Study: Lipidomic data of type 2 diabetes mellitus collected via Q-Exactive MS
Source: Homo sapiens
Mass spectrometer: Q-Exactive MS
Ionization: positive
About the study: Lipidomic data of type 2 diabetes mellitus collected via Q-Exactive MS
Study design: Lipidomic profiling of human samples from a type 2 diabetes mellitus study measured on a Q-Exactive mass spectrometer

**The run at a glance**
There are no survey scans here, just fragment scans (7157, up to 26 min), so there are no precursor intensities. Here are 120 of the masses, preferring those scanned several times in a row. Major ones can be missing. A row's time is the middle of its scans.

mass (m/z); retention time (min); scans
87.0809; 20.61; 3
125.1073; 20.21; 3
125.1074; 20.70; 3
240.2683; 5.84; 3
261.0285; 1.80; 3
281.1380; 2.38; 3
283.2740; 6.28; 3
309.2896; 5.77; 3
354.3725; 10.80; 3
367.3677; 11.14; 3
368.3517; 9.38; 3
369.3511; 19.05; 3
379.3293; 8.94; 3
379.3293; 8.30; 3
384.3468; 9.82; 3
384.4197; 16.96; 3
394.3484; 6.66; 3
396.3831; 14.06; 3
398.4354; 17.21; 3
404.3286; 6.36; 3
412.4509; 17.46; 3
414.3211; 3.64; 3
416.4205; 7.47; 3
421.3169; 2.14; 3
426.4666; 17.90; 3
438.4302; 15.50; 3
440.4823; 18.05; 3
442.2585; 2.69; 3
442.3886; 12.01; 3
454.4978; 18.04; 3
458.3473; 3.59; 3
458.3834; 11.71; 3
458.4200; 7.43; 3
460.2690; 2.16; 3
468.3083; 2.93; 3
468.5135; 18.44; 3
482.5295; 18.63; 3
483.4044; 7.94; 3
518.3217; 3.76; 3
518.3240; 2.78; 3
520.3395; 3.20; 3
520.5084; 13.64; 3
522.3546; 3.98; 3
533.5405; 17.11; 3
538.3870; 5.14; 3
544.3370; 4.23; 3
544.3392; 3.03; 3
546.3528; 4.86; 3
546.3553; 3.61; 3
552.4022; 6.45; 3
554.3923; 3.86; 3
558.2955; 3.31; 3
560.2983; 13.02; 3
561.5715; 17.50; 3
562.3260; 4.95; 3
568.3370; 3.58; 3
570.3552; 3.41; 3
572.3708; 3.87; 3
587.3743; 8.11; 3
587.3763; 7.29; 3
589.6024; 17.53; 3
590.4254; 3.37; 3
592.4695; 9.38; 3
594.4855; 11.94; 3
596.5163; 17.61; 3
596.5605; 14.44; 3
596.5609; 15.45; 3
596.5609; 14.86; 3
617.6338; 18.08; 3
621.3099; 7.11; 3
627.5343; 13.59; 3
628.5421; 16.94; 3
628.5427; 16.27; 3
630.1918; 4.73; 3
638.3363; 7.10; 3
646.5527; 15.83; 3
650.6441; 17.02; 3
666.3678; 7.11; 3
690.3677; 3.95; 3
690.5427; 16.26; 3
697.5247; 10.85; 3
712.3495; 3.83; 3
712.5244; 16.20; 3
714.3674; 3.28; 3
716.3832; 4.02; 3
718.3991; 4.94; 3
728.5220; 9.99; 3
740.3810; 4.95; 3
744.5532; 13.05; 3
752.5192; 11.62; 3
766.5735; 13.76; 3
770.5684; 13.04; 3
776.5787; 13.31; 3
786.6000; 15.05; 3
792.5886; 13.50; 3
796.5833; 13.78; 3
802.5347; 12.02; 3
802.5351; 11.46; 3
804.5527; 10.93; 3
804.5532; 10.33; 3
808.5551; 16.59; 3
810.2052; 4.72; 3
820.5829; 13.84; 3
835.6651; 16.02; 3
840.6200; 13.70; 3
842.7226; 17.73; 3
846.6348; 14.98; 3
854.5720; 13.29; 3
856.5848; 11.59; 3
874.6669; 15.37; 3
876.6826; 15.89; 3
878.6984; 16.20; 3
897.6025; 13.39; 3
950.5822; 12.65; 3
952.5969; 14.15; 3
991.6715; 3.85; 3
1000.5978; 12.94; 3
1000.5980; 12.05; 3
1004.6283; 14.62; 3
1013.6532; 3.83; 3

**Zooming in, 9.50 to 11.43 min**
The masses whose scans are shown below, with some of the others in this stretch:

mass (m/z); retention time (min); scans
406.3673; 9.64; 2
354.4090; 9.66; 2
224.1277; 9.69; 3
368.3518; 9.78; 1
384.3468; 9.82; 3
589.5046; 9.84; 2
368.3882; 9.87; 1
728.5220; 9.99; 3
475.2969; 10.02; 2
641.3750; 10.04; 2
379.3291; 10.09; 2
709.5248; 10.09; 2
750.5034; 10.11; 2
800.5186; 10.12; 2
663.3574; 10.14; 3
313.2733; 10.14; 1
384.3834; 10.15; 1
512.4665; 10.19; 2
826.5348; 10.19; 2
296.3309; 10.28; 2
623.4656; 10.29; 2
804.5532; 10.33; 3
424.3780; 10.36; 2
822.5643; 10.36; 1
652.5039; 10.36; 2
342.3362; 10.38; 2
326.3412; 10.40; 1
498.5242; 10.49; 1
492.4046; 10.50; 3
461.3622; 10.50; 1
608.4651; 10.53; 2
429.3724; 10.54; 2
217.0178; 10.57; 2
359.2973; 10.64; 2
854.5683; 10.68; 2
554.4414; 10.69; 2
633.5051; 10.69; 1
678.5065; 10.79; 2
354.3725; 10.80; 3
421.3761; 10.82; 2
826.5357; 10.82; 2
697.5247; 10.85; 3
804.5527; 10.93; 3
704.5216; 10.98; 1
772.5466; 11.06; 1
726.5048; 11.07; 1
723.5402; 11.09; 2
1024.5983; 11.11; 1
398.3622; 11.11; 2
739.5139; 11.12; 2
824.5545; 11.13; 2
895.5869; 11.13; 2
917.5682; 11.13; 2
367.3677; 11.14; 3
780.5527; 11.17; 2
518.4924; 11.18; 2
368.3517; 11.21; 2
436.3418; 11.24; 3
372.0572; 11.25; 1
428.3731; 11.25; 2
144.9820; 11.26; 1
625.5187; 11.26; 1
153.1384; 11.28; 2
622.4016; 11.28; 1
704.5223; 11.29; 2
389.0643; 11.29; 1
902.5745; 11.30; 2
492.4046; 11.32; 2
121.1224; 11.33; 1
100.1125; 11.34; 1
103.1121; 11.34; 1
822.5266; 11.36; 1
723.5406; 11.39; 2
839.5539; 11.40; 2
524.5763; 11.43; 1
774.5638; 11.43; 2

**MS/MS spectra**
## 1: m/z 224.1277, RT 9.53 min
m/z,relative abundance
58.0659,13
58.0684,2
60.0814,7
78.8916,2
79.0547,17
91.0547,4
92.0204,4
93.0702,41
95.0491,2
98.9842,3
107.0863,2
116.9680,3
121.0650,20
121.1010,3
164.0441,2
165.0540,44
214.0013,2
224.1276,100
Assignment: Ion formula C12H18NO3+; adduct and structure open.
Structure candidates for C12H18NO3 [M]+, most likely first: 0.10 tyrosine betaine, C[N+](C)(C)C(Cc1ccc(O)cc1)C(=O)O | 0.05 C[N+](C)(C)CC(OC(=O)O)c1ccccc1 (in silico) | 0.85 not listed
Peak formulas, by exact mass: 58.0659 C3H8N+ loss of C9H10O3 | 60.0814 C3H10N+ loss of C9H8O3 | 79.0547 C6H7+ loss of C6H11NO3 | 91.0547 C7H7+ loss of C5H11NO3 | 93.0702 C7H9+ loss of C5H9NO3 | 95.0491 C6H7O+ loss of C6H11NO2 | 107.0863 C8H11+ loss of C4H7NO3 | 121.0650 C8H9O+ loss of C4H9NO2 | 121.1010 C9H13+ loss of C3H5NO3 | 224.1276 precursor

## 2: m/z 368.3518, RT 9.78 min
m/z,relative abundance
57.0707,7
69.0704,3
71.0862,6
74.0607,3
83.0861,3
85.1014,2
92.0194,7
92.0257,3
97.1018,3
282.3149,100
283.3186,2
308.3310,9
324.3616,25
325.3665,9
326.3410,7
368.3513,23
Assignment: Ion formula C23H46NO2+; adduct and structure open.

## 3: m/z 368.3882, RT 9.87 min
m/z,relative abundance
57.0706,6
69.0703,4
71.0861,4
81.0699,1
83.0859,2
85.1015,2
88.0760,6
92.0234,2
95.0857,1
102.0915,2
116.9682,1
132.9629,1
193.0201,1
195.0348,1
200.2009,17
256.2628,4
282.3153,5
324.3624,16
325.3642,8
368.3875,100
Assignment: Ion C24H50NO+, likely [M+H]+ of C24H49NO; structure open.
Peak formulas, by exact mass: 57.0706 C4H9+ | 69.0703 C5H9+ | 71.0861 C5H11+ | 81.0699 C6H9+ | 83.0859 C6H11+ | 85.1015 C6H13+ | 88.0760 C4H10NO+ | 95.0857 C7H11+ | 102.0915 C5H12NO+ | 200.2009 C12H26NO+ loss of C12H24 | 282.3153 C19H40N+ loss of C5H10O | 324.3624 C22H46N+ loss of C2H4O | 368.3875 precursor

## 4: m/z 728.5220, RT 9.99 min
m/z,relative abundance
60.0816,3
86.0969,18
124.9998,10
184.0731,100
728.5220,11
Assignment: phosphatidylcholine; PC 32:3; C40H74NO8P; [M+H]+. Only the total of carbons and double bonds is known.
Peak formulas, by exact mass: 86.0969 C5H12N+ | 124.9998 C2H6O4P+ | 184.0731 C5H15NO4P+ | 728.5220 precursor

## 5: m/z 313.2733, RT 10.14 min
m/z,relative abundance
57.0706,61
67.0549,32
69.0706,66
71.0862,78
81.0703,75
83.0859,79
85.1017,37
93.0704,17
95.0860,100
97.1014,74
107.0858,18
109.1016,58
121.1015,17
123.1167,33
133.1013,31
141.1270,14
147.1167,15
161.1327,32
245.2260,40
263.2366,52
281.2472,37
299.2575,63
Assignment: Ion formula C19H37O3+; adduct and structure open. Class: Fatty Acyls.
Peak formulas, by exact mass: 57.0706 C4H9+ | 67.0549 C5H7+ | 69.0706 C5H9+ | 71.0862 C5H11+ | 81.0703 C6H9+ | 83.0859 C6H11+ | 85.1017 C6H13+ | 93.0704 C7H9+ | 95.0860 C7H11+ | 97.1014 C7H13+ | 107.0858 C8H11+ | 109.1016 C8H13+ | 121.1015 C9H13+ | 123.1167 C9H15+ loss of C10H22O3 | 133.1013 C10H13+ | 141.1270 C9H17O+ loss of C10H20O2 | 147.1167 C11H15+ | 161.1327 C12H17+ | 245.2260 C18H29+ | 281.2472 C18H33O2+ loss of CH4O

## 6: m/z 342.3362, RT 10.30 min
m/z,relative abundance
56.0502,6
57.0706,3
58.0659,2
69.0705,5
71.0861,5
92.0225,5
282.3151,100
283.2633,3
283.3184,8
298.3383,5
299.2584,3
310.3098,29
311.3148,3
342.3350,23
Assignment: Ion formula C21H44NO2+; adduct and structure open.

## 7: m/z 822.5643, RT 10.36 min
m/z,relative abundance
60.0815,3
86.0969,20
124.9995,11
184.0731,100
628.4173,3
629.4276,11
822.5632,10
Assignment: Ion C46H81NO9P+, likely [M+H]+ of C46H80NO9P; structure open.
Peak formulas, by exact mass: 86.0969 C5H12N+ | 124.9995 C2H6O4P+ | 184.0731 C5H15NO4P+ | 822.5632 precursor

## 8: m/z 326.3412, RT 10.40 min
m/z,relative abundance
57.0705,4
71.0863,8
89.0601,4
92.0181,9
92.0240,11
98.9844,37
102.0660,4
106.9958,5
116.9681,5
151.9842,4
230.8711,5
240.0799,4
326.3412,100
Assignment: Ion formula probably C21H44NO+. This spectrum alone may not be enough to confirm it.

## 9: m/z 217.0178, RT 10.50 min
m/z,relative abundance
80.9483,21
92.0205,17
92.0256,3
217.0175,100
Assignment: Reads as inorganic or metal-containing ion. A better scan would help confirm this.

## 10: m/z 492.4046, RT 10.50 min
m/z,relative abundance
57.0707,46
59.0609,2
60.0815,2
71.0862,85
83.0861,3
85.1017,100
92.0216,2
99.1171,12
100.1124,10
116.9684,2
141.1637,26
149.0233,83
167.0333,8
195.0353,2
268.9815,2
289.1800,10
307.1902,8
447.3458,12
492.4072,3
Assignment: Tentatively Diundecyl phthalate, CCCCCCCCCCCOC(=O)c1ccccc1C(=O)OCCCCCCCCCCC or a related isomer (C30H50O4, [M+NH4]+). Class: Benzene and substituted derivatives.
Structure candidates for C30H50O4 [M+NH4]+, most likely first: 0.09 Diundecyl phthalate, CCCCCCCCCCCOC(=O)c1ccccc1C(=O)OCCCCCCCCCCC | 0.04 1-O-decyl 2-O-dodecyl benzene-1,2-dicarboxylate, CCCCCCCCCCCCOC(=O)c1ccccc1C(=O)OCCCCCCCCCC | 0.03 bis(9-methyldecyl) benzene-1,2-dicarboxylate, CC(C)CCCCCCCCOC(=O)c1ccccc1C(=O)OCCCCCCCCC(C)C | 0.84 not listed
Peak formulas, by exact mass: 57.0707 C4H9+ | 71.0862 C5H11+ | 85.1017 C6H13+ | 99.1171 C7H15+ | 141.1637 C10H21+ | 149.0233 C8H5O3+ | 167.0333 C8H7O4+ | 307.1902 C18H27O4+ loss of C12H27N | 492.4072 precursor

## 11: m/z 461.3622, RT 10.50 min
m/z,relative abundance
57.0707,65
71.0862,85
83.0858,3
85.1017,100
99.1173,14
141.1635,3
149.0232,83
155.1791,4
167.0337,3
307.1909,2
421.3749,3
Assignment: Tentatively CC(C)CCCCCCCCOC(=O)c1ccccc1C(=O)OCCCCCCCC(C)C or a related isomer (C29H48O4, [M+H]+). Class: Benzene and substituted derivatives.
Structure candidates for C29H48O4 [M+H]+, most likely first: 0.16 CC(C)CCCCCCCCOC(=O)c1ccccc1C(=O)OCCCCCCCC(C)C | 0.08 1-O-decyl 2-O-undecyl benzene-1,2-dicarboxylate, CCCCCCCCCCCOC(=O)c1ccccc1C(=O)OCCCCCCCCCC | 0.05 CC(C)CCCCCCCCCCOC(=O)c1ccccc1C(=O)OCCCCCC(C)C | 0.04 1-O-decyl 2-O-(9-methyldecyl) benzene-1,2-dicarboxylate, CCCCCCCCCCOC(=O)c1ccccc1C(=O)OCCCCCCCCC(C)C | 0.03 2-O-(8-methylnonyl) 1-O-undecyl benzene-1,2-dicarboxylate, CCCCCCCCCCCOC(=O)c1ccccc1C(=O)OCCCCCCCC(C)C | 0.64 not listed
Peak formulas, by exact mass: 57.0707 C4H9+ | 71.0862 C5H11+ | 85.1017 C6H13+ | 99.1173 C7H15+ | 149.0232 C8H5O3+

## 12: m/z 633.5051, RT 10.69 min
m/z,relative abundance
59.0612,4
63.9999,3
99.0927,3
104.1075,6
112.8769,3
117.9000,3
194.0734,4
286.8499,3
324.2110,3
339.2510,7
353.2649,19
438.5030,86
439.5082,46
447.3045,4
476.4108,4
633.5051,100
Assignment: Ion formula probably C37H70NaO6+. This ion alone may not settle the call.

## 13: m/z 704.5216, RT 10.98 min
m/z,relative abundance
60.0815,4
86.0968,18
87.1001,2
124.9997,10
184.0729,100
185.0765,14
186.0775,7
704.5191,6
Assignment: phosphatidylcholine; PC 30:1; C38H74NO8P; [M+H]+.
Peak formulas, by exact mass: 86.0968 C5H12N+ | 124.9997 C2H6O4P+ | 184.0729 C5H15NO4P+ | 704.5191 precursor

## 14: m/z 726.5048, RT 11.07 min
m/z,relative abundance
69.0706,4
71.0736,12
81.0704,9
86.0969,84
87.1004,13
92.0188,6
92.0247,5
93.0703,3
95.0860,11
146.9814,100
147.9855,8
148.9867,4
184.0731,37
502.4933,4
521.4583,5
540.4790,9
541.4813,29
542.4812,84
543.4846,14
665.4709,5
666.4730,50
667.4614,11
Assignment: Elutes with scan 13, and together they fit one molecule, C38H74NO8P, as [M+H]+ there and [M+Na]+ here. So this ion is probably C38H74NNaO8P+.
Peak formulas, by exact mass: 69.0706 C5H9+ | 81.0704 C6H9+ | 86.0969 C5H12N+ | 95.0860 C7H11+ | 146.9814 C2H5NaO4P+ | 521.4583 C33H61O4+ | 540.4790 C36H62NO2+

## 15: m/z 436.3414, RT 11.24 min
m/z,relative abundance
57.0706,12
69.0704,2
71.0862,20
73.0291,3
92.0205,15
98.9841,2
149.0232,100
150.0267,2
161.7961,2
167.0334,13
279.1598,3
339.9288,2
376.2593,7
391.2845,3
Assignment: Ion C26H46NO4+, likely [M+NH4]+ of C26H42O4; structure open.
Structure candidates for C26H42O4 [M+NH4]+, most likely first: 0.11 Dinonyl phthalate, CCCCCCCCCOC(=O)c1ccccc1C(=O)OCCCCCCCCC | 0.05 Octyl decyl phthalate, CCCCCCCCCCOC(=O)c1ccccc1C(=O)OCCCCCCCC | 0.04 1-O-heptyl 2-O-undecyl benzene-1,2-dicarboxylate, CCCCCCCCCCCOC(=O)c1ccccc1C(=O)OCCCCCCC | 0.03 bis(2-ethylheptyl) benzene-1,2-dicarboxylate, CCCCCC(CC)COC(=O)c1ccccc1C(=O)OCC(CC)CCCCC | 0.77 not listed
Peak formulas, by exact mass: 57.0706 C4H9+ | 71.0862 C5H11+ | 149.0232 C8H5O3+ | 167.0334 C8H7O4+

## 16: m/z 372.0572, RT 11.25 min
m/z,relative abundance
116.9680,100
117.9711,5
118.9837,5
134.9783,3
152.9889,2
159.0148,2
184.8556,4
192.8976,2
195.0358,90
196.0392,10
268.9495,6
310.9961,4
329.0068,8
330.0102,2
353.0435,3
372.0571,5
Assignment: Ranked ion formulas (unconfirmed): C16H16FKN3O2S+ 0.59. Top candidate: [M+K]+ of C16H16FN3O2S.

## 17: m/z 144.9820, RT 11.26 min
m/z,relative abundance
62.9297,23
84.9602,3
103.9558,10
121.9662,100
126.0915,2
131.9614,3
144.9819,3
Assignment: Reads as inorganic or metal-containing ion.

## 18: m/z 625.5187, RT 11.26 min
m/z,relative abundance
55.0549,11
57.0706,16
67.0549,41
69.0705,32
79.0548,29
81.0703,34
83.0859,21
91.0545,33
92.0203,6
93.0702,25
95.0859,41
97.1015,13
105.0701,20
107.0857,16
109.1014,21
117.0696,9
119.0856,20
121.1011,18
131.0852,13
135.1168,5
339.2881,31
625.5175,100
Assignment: Ion C41H69O4+, likely [M+H-H2O]+ of C41H70O5; structure open. Class: Glycerolipids.
Peak formulas, by exact mass: 55.0549 C4H7+ | 57.0706 C4H9+ | 67.0549 C5H7+ | 69.0705 C5H9+ | 79.0548 C6H7+ | 81.0703 C6H9+ | 83.0859 C6H11+ | 91.0545 C7H7+ | 93.0702 C7H9+ | 95.0859 C7H11+ | 97.1015 C7H13+ | 105.0701 C8H9+ | 107.0857 C8H11+ | 109.1014 C8H13+ | 117.0696 C9H9+ | 119.0856 C9H11+ | 121.1011 C9H13+ | 131.0852 C10H11+ | 135.1168 C10H15+ | 625.5175 precursor

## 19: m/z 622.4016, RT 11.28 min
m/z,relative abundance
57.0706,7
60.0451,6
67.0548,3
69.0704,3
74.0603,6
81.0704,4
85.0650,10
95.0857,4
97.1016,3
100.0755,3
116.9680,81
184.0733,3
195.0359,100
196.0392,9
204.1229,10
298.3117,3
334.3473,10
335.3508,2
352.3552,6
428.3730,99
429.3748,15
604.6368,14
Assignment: Fragments with one fitting formula: 85.0650 C5H9O+, 74.0603 C3H8NO+, 57.0706 C4H9+.

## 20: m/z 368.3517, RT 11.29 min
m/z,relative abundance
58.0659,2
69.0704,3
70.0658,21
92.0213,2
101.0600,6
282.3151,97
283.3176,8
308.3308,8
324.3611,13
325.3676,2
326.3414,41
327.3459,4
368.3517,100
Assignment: Ion formula C23H46NO2+; adduct and structure open.

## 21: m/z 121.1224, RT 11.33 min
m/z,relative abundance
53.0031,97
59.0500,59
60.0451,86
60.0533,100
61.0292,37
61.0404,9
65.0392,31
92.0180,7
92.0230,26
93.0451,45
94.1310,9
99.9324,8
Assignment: No annotation.

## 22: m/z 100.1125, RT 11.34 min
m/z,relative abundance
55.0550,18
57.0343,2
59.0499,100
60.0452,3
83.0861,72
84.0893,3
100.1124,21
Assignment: Ion formula C6H14N+; adduct and structure open.

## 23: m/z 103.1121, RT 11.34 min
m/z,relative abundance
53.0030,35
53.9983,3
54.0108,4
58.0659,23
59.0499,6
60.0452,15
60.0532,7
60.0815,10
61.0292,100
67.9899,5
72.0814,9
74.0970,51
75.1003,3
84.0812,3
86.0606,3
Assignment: Fragments with one fitting formula: 74.0970 C4H12N+, 72.0814 C4H10N+.

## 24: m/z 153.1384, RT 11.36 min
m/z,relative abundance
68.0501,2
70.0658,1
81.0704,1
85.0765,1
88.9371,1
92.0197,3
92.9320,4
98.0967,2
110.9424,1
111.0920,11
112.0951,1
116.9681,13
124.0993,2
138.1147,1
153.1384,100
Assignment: Ion formula C9H17N2+; adduct and structure open.

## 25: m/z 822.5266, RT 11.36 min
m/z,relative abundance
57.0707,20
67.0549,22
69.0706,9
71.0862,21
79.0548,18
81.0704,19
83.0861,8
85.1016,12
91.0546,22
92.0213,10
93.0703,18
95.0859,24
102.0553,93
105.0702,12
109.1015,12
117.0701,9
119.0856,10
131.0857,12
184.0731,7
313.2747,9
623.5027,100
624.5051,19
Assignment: Ion C45H77NO10P+, likely [M+H]+ of C45H76NO10P; structure open.
Structure candidates for C45H76NO10P [M+H]+, most likely first: 0.15 CCC=CCC=CCC=CCC=CCC=CCC=CCCC(=O)OC(COC(=O)CCCCCCCCCCCCCCC)COP(=O)(O)OCCNCC(=O)O (in silico) | 0.03 CCC=CCC=CCC=CCC=CCC=CCC=CCCC(=O)OC(COC(=O)CCCCCCCCCCCCCCC)COP(=O)(O)OCCN(C)C(=O)O (in silico) | 0.82 not listed
Peak formulas, by exact mass: 57.0707 C4H9+ | 67.0549 C5H7+ | 69.0706 C5H9+ | 71.0862 C5H11+ | 79.0548 C6H7+ | 81.0704 C6H9+ | 83.0861 C6H11+ | 85.1016 C6H13+ | 91.0546 C7H7+ | 93.0703 C7H9+ | 95.0859 C7H11+ | 102.0553 C4H8NO2+ | 105.0702 C8H9+ | 109.1015 C8H13+ | 117.0701 C9H9+ | 119.0856 C9H11+ | 131.0857 C10H11+ | 184.0731 C5H15NO4P+ | 313.2747 C19H37O3+

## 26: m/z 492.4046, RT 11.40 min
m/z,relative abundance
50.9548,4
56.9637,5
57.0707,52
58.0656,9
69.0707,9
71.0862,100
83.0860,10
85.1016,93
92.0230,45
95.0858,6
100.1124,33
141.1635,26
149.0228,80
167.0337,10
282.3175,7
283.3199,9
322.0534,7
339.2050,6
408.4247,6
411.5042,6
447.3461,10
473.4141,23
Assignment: Ion formula probably C30H54NO4+.
Peak formulas, by exact mass: 57.0707 C4H9+ | 69.0707 C5H9+ | 71.0862 C5H11+ | 83.0860 C6H11+ | 85.1016 C6H13+ | 95.0858 C7H11+ | 141.1635 C10H21+ | 149.0228 C8H5O3+ | 167.0337 C8H7O4+

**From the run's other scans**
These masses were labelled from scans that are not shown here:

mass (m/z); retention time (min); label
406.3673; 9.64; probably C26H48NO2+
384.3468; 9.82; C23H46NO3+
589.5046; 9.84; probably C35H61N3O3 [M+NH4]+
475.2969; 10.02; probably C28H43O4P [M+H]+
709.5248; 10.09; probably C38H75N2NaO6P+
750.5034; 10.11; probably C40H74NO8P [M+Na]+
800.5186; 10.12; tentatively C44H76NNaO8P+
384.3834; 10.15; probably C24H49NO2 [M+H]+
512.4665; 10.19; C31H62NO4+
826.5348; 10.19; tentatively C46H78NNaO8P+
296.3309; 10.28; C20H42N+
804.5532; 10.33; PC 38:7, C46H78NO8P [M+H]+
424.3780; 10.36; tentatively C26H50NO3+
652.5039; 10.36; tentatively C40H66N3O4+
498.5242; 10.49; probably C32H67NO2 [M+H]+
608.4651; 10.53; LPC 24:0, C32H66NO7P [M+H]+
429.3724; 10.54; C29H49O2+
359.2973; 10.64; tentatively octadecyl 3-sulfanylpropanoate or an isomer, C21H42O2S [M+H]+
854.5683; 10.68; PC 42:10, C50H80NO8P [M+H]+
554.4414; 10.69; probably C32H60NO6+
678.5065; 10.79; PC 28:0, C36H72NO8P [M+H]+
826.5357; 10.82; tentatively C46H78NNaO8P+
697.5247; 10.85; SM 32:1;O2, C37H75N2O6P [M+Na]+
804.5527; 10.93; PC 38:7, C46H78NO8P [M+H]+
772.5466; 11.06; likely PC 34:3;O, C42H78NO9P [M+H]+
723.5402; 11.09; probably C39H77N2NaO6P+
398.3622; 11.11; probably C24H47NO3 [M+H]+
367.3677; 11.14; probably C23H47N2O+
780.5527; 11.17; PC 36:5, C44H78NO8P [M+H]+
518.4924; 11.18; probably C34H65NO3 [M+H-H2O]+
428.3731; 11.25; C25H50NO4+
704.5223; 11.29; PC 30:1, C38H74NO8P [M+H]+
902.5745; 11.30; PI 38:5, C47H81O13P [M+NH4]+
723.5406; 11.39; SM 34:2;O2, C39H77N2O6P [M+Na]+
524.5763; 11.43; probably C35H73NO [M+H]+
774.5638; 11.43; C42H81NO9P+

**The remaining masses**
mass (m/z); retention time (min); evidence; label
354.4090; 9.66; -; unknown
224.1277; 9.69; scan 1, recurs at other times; C12H18NO3+ (perhaps background, or a peak's tail)
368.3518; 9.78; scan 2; probably C23H46NO2+
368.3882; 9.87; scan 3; probably C24H49NO [M+H]+
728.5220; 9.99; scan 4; PC 32:3, C40H74NO8P [M+H]+
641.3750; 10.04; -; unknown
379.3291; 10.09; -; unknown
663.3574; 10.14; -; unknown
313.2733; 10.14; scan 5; C19H37O3+
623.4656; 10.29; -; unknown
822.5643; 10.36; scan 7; probably C46H80NO9P [M+H]+
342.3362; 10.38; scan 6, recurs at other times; probably C21H44NO2+ (perhaps background, or a peak's tail)
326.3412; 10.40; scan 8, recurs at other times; tentatively C21H44NO+ (perhaps background, or a peak's tail)
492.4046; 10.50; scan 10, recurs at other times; tentatively Diundecyl phthalate or an isomer, C30H50O4 [M+NH4]+, usually a lab contaminant (perhaps background, or a peak's tail)
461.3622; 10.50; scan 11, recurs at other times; tentatively CC(C)CCCCCCCCOC(=O)c1ccccc1C(=O)OCCCCCCCC(C)C or an isomer, C29H48O4 [M+H]+, usually a lab contaminant (perhaps background, or a peak's tail)
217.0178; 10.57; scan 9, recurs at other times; probably an inorganic or metal-containing ion (perhaps background, or a peak's tail)
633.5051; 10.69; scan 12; tentatively C37H70NaO6+
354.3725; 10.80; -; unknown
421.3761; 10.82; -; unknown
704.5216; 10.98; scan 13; PC 30:1, C38H74NO8P [M+H]+
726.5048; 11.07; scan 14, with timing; probably [M+Na]+ of the molecule that gives 704.5216 (PC 30:1)
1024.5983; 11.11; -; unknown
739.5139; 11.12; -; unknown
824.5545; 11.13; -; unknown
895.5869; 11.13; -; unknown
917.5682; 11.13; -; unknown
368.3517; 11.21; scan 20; probably C23H46NO2+
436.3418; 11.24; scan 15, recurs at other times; probably C26H42O4 [M+NH4]+ (perhaps background, or a peak's tail)
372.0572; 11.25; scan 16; unknown
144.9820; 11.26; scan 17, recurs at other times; probably an inorganic or metal-containing ion (perhaps background, or a peak's tail)
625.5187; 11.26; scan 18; probably C41H70O5 [M+H-H2O]+
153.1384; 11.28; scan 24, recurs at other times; probably C9H17N2+ (perhaps background, or a peak's tail)
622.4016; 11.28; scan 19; unknown
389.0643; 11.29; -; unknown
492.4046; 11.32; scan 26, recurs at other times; tentatively C30H54NO4+ (perhaps background, or a peak's tail)
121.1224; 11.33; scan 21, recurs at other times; unknown (perhaps background, or a peak's tail)
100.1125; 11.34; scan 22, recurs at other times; probably C6H14N+ (perhaps background, or a peak's tail)
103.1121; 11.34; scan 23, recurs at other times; unknown (perhaps background, or a peak's tail)
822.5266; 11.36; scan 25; probably C45H76NO10P [M+H]+
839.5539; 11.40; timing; probably [M+NH4]+ of the molecule that gives 822.5266 (C45H76NO10P)

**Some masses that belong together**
- At 10.98 min, 2 masses probably come from one molecule, PC 30:1 (C38H74NO8P): 704.5216 [M+H]+ and 726.5048 [M+Na]+.
- At 11.36 min, 2 masses probably come from one molecule, C45H76NO10P: 822.5266 [M+H]+ and 839.5539 [M+NH4]+.